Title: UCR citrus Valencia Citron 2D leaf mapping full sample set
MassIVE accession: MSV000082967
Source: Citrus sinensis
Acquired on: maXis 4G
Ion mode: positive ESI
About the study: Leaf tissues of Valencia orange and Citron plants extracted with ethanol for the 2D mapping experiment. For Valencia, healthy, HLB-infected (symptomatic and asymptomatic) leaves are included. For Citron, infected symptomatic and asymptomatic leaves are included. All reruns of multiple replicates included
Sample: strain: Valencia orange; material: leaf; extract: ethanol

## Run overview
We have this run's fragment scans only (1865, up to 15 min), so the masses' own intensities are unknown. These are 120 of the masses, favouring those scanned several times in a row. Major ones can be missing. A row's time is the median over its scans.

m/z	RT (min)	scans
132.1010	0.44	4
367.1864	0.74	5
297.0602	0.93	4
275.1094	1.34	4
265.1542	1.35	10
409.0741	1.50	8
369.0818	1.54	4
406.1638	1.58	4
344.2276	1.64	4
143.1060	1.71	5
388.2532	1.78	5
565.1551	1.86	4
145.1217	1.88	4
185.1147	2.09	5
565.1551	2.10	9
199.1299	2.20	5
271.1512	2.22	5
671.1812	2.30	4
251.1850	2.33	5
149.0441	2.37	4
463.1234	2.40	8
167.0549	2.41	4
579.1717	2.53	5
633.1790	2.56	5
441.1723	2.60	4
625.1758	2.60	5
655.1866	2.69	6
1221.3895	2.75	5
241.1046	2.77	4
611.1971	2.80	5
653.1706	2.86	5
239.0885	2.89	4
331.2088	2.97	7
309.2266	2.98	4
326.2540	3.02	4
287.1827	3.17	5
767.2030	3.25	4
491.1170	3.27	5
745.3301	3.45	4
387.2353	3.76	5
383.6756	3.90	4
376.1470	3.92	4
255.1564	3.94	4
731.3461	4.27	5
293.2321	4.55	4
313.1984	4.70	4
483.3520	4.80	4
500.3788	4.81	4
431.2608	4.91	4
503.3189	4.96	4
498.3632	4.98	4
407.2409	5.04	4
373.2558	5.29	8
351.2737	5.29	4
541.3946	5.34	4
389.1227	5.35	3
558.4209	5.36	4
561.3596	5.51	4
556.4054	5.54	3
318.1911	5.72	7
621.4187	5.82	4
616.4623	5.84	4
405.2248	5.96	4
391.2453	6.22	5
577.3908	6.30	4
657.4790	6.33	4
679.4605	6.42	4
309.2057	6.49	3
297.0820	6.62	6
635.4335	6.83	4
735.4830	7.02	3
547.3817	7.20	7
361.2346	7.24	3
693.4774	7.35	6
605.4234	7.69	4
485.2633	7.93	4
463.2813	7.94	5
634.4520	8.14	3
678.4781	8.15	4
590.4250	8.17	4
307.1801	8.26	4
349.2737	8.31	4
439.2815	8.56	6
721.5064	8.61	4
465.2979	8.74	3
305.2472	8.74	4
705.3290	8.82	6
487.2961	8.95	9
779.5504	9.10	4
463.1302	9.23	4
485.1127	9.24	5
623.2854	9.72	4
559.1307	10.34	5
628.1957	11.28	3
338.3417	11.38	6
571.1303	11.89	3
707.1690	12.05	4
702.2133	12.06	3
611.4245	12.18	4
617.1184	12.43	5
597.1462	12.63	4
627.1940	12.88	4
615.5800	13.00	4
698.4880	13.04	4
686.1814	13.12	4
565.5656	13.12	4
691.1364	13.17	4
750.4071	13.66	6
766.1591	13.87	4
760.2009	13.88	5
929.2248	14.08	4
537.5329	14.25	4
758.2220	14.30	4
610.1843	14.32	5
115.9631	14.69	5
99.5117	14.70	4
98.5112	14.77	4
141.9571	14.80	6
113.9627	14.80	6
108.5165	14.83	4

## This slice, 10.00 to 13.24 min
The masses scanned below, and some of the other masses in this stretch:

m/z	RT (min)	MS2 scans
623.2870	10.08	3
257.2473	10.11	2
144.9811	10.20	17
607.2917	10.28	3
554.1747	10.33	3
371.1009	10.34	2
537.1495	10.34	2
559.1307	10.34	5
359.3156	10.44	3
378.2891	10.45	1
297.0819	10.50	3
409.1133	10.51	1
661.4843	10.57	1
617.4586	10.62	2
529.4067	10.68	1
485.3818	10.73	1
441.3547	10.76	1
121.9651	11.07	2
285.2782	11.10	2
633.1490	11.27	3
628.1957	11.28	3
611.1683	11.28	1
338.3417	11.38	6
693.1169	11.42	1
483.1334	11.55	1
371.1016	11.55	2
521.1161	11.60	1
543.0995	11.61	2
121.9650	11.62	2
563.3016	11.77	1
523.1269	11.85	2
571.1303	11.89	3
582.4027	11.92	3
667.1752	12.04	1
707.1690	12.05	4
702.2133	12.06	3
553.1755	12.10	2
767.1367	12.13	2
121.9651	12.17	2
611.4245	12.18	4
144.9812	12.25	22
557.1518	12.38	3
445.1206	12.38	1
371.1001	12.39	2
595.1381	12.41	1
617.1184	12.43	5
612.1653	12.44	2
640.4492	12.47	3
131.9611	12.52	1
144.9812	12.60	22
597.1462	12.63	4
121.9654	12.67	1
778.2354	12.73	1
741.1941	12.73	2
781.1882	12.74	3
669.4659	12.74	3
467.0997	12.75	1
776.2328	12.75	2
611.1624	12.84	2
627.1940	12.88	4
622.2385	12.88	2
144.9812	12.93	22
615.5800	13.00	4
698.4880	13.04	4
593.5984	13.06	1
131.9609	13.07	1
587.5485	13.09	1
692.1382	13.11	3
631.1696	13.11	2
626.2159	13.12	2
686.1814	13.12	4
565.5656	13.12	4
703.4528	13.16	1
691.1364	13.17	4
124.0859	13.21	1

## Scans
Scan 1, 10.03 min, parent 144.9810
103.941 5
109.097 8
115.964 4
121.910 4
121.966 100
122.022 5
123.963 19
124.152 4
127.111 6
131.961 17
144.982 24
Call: Tentative composition C2H7ClO3P+. This scan alone may not settle the call. Some main peaks are unassigned, so the spectrum may be mixed.

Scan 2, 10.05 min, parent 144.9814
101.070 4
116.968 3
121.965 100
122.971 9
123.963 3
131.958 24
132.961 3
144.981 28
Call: Reads as inorganic or metal-containing ion. Estimated probability 0.80.

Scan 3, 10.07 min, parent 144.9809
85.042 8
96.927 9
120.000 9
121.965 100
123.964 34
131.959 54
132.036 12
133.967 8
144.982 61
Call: Reads as inorganic or metal-containing ion. Estimated probability 0.80.

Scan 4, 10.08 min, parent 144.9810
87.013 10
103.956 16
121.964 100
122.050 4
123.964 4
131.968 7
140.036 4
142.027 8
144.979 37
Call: Reads as inorganic or metal-containing ion. Estimated probability 0.80.

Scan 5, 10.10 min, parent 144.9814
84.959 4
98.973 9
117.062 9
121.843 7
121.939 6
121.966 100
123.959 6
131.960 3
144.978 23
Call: Reads as inorganic or metal-containing ion. Estimated probability 0.80.

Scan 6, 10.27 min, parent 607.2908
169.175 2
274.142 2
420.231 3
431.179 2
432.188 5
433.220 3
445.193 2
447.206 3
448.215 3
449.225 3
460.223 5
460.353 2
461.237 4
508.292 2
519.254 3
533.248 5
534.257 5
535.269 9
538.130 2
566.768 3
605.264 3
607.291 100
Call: Tentative composition C36H39N4O5+. This scan alone may not settle the call. Estimated probability 0.76.
Assigned peaks: 274.142: C16H20NO3+; 420.231: C30H30NO+; 431.179: C34H23+; 432.188: C25H26N3O4+; 433.220: C25H29N4O3+; 508.292: C33H38N3O2+; 535.269: C33H35N4O3+; 607.291: C36H39N4O5+ precursor
Structure candidates for C36H38N4O5 [M+H]+, most likely first: C=CC1=C(C)C2=NC1=CC1=NC(=CC3=NC(=Cc4[nH]c(c(=C(C)O)c4C)=C2)C(C)=C3CCC(=O)OC)C(CCC(=O)OC)=C1C (0.15); C=CC1=C(C)C2=NC1=Cc1[nH]c(c(=C(C)O)c1C)=CC1=NC(=CC3=NC(=C2)C(C)=C3CCC(=O)OC)C(CCC(=O)OC)=C1C (0.13); C=Cc1c(C)c2cc3[nH]c(c(C)c3C=C)c(=O)c3nc(cc4[nH]c(cc1[nH]2)c(C)c4CCC(=O)OC)C(CCC(=O)OC)=C3C (0.08); C=Cc1c(C)c2cc3nc(cc4[nH]c(cc5nc(cc1[nH]2)C1(C)OC51C=C)c(C)c4CCC(=O)OC)C(CCC(=O)OC)=C3C (0.07); C=CC1=C(C)C2=NC1=CC1=C(O)C(C)(C=C)C(=CC3=NC(=CC4=NC(=C2)C(C)=C4CCC(=O)OC)C(CCC(=O)OC)=C3C)N1 (0.04); not listed (0.53)

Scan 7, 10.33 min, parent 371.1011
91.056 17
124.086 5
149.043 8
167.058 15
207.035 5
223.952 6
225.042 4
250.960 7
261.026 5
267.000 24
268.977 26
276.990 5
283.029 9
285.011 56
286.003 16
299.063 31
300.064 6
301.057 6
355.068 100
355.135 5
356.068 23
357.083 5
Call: Reads as siloxane background ion. Estimated probability 0.95.

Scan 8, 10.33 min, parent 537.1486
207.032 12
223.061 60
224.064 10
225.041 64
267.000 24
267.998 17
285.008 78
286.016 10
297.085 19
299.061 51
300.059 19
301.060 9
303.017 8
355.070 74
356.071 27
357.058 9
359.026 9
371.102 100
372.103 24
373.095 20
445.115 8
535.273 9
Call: Reads as siloxane background ion. Estimated probability 0.95.

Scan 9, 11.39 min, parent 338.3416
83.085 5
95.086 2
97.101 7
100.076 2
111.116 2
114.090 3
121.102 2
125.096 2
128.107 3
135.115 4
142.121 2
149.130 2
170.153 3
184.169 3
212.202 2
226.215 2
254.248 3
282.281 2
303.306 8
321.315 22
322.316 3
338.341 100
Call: Lipid FA 22:1 amide (C22H43NO, [M+H]+), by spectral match.
Assigned peaks: 83.085: C6H11+; 95.086: C7H11+; 97.101: C7H13+; 100.076: C5H10NO+; 111.116: C8H15+; 114.090: C6H12NO+; 121.102: C9H13+; 125.096: C8H13O+; 128.107: C7H14NO+; 135.115: C10H15+; 170.153: C10H20NO+; 184.169: C11H22NO+; 212.202: C13H26NO+; 226.215: C14H28NO+; 254.248: C16H32NO+; 303.306: C22H39+; 321.315: C22H41O+; 338.341: C22H44NO+ precursor

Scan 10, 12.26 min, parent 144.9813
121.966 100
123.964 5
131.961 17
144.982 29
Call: Reads as inorganic or metal-containing ion. Estimated probability 0.80.

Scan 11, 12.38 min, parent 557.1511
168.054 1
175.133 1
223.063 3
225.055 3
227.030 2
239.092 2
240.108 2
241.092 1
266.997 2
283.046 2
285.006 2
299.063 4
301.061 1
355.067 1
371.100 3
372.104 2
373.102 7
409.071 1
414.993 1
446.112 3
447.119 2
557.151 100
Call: Not annotated.

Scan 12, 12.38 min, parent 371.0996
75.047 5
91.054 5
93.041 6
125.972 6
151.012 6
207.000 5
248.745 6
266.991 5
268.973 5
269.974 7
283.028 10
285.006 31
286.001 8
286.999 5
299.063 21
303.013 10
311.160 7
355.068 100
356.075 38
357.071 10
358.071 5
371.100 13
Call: Reads as siloxane background ion. Estimated probability 0.95.

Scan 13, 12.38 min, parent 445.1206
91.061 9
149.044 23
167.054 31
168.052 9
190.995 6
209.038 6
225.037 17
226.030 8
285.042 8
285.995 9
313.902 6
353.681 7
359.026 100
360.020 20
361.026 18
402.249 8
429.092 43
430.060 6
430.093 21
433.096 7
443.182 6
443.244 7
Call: Reads as siloxane background ion. This scan alone may not settle the call. Estimated probability 0.93.

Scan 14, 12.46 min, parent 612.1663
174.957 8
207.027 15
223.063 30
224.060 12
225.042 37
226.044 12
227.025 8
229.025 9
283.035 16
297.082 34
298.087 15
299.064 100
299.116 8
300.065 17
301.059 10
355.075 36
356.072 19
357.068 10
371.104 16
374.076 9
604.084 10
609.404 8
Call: Reads as siloxane background ion. Estimated probability 0.95.

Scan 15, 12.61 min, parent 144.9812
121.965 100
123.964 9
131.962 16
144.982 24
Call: Reads as inorganic or metal-containing ion. Estimated probability 0.80.

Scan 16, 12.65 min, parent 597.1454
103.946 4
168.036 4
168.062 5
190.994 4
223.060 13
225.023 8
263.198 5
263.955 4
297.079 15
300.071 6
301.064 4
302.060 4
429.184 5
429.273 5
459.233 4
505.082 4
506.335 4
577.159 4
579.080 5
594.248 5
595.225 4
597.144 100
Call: Tentative composition C26H29O16+.

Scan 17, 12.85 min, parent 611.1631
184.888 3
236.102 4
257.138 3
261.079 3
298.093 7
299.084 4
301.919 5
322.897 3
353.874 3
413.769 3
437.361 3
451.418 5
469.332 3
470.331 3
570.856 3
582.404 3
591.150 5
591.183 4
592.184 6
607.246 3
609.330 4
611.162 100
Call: Tentative composition C27H31O16+. This scan alone may not settle the call.

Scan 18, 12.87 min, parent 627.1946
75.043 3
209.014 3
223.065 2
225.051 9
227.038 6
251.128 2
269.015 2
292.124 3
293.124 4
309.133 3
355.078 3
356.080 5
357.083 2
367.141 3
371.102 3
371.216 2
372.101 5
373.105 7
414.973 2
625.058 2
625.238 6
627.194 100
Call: Small ions: 75.043 C3H7O2+.

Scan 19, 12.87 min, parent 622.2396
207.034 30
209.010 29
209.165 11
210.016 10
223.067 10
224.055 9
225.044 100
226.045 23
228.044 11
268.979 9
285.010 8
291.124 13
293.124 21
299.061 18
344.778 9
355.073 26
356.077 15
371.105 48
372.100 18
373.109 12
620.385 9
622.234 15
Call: Reads as siloxane background ion. This scan alone may not settle the call. Estimated probability 0.93.

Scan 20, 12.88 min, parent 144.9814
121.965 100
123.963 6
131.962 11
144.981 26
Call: Reads as inorganic or metal-containing ion. Estimated probability 0.80.

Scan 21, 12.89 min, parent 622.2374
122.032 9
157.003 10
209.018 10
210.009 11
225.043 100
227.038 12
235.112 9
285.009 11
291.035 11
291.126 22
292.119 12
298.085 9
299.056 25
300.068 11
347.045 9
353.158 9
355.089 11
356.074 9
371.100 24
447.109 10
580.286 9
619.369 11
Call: Reads as siloxane background ion. This scan alone may not settle the call. Estimated probability 0.93.

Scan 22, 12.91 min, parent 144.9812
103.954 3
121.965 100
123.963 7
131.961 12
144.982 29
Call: Reads as inorganic or metal-containing ion. Estimated probability 0.80.

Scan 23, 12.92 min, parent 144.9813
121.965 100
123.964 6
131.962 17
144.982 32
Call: Reads as inorganic or metal-containing ion. Estimated probability 0.80.

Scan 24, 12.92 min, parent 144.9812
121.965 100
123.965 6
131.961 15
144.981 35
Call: Reads as inorganic or metal-containing ion. Estimated probability 0.80.

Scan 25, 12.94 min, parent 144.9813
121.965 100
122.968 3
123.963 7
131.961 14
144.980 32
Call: Reads as inorganic or metal-containing ion. Estimated probability 0.80.

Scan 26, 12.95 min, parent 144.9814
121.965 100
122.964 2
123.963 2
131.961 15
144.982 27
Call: Reads as inorganic or metal-containing ion. Estimated probability 0.80.

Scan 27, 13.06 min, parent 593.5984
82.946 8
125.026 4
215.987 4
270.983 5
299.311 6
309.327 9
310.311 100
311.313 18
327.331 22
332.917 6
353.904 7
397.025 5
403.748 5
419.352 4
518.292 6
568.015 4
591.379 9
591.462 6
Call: C38H77N2O2+; most likely C38H76N2O2 as [M+H]+. No structure assigned. This scan alone may not settle the call. Estimated probability 0.75.
Assigned peaks: 309.327: C20H41N2+; 310.311: C20H40NO+
Structure candidates for C38H76N2O2 [M+H]+, most likely first: CCCCCCCCCCCCCCCCCC(=O)NCCNC(=O)CCCCCCCCCCCCCCCCC (0.40); CC(C)CCCCCCCCCCCCCCC(=O)NCCNC(=O)CCCCCCCCCCCCCCC(C)C (0.05); not listed (0.55)

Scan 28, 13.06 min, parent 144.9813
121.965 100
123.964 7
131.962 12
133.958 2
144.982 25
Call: Reads as inorganic or metal-containing ion. Estimated probability 0.80.

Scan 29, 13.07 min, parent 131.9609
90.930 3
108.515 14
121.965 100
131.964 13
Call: Reads as inorganic or metal-containing ion. This scan alone may not settle the call. Estimated probability 0.62.

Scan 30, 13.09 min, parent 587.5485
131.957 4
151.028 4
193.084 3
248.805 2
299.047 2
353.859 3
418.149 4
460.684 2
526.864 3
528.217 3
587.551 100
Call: Composition C36H72N2NaO2+; not identified further. This ion alone may not settle the call.

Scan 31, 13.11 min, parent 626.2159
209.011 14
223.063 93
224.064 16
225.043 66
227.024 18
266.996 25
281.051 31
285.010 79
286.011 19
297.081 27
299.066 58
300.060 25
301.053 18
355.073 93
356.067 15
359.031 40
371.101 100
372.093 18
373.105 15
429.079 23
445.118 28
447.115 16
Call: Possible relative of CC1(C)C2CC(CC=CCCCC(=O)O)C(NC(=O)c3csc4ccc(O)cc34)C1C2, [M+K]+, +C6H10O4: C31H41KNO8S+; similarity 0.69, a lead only.

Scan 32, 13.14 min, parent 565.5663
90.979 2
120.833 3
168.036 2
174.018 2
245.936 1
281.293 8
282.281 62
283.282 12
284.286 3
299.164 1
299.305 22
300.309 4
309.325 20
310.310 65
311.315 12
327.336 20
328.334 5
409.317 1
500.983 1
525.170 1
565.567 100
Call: [M+H]+ of C36H72N2O2; probably N-[2-(hexadecanoylamino)ethyl]octadecanamide, CCCCCCCCCCCCCCCCCC(=O)NCCNC(=O)CCCCCCCCCCCCCCC or a near isomer. Estimated probability 0.72.
Assigned peaks: 281.293: C18H37N2+; 282.281: C18H36NO+; 299.305: C18H39N2O+; 309.325: C20H41N2+; 310.310: C20H40NO+; 327.336: C20H43N2O+; 565.567: C36H73N2O2+ precursor

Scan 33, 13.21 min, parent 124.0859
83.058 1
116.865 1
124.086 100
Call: Tentative composition C6H10N3+. This scan alone may not settle the call.

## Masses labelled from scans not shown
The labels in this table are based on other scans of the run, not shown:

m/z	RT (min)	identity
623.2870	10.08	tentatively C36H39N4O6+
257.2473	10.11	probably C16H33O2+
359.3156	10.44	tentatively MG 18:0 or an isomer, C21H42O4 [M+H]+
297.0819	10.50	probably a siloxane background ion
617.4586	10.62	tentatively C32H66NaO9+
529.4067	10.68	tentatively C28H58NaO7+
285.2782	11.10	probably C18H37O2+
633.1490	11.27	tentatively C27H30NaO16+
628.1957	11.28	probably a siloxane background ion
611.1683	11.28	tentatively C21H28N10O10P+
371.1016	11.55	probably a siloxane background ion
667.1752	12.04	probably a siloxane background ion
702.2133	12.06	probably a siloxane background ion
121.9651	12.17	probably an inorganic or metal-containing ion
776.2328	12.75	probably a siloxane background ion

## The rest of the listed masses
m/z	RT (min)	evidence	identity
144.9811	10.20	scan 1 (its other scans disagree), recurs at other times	tentatively C2H7ClO3P+ (the spectrum may be mixed) (perhaps background, or a peak's tail)
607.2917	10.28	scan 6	tentatively C36H39N4O5+
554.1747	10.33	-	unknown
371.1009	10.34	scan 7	probably a siloxane background ion
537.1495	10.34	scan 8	probably a siloxane background ion
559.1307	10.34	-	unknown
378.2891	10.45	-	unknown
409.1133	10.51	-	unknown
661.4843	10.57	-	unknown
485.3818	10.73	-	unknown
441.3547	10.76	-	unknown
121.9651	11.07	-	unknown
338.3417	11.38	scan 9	putatively FA 22:1 amide, C22H43NO [M+H]+, usually a lab contaminant
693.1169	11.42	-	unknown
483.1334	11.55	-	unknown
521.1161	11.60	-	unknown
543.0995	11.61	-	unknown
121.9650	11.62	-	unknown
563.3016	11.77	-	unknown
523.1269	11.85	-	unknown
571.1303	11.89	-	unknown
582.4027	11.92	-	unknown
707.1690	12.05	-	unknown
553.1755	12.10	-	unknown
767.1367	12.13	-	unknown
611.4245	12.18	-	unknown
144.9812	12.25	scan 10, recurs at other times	probably an inorganic or metal-containing ion (perhaps background, or a peak's tail)
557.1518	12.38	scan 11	unknown
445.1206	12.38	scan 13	probably a siloxane background ion
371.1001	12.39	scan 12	probably a siloxane background ion
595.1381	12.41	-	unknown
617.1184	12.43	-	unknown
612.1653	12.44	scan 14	probably a siloxane background ion
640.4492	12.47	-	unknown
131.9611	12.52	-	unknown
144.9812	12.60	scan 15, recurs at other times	probably an inorganic or metal-containing ion (perhaps background, or a peak's tail)
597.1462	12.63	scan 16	tentatively C26H29O16+
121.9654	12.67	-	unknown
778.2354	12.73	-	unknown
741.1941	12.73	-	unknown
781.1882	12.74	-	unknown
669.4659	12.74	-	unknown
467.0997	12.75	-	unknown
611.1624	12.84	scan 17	tentatively C27H31O16+
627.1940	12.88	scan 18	unknown
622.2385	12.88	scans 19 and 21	probably a siloxane background ion
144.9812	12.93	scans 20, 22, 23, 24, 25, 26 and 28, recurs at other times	probably an inorganic or metal-containing ion (perhaps background, or a peak's tail)
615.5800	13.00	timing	probably [M+Na]+ of the molecule that gives 593.5984 (C38H76N2O2)
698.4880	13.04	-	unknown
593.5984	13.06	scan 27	probably C38H76N2O2 [M+H]+
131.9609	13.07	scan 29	probably an inorganic or metal-containing ion
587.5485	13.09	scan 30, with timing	probably [M+Na]+ of the molecule that gives 565.5656 (likely N-[2-(hexadecanoylamino)ethyl]octadecanamide or an isomer), usually a lab contaminant
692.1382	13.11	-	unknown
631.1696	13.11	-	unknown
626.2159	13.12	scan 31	unknown
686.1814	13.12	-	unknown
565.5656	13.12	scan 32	likely N-[2-(hexadecanoylamino)ethyl]octadecanamide or an isomer, C36H72N2O2 [M+H]+, usually a lab contaminant
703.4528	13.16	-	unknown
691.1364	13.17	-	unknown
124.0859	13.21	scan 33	tentatively C6H10N3+

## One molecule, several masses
- At 13.06 min, 2 masses probably come from one molecule, C38H76N2O2: 593.5984 [M+H]+ and 615.5800 [M+Na]+.
- At 13.12 min, 2 masses probably come from one molecule, likely N-[2-(hexadecanoylamino)ethyl]octadecanamide or an isomer (C36H72N2O2), usually a lab contaminant: 565.5656 [M+H]+ and 587.5485 [M+Na]+.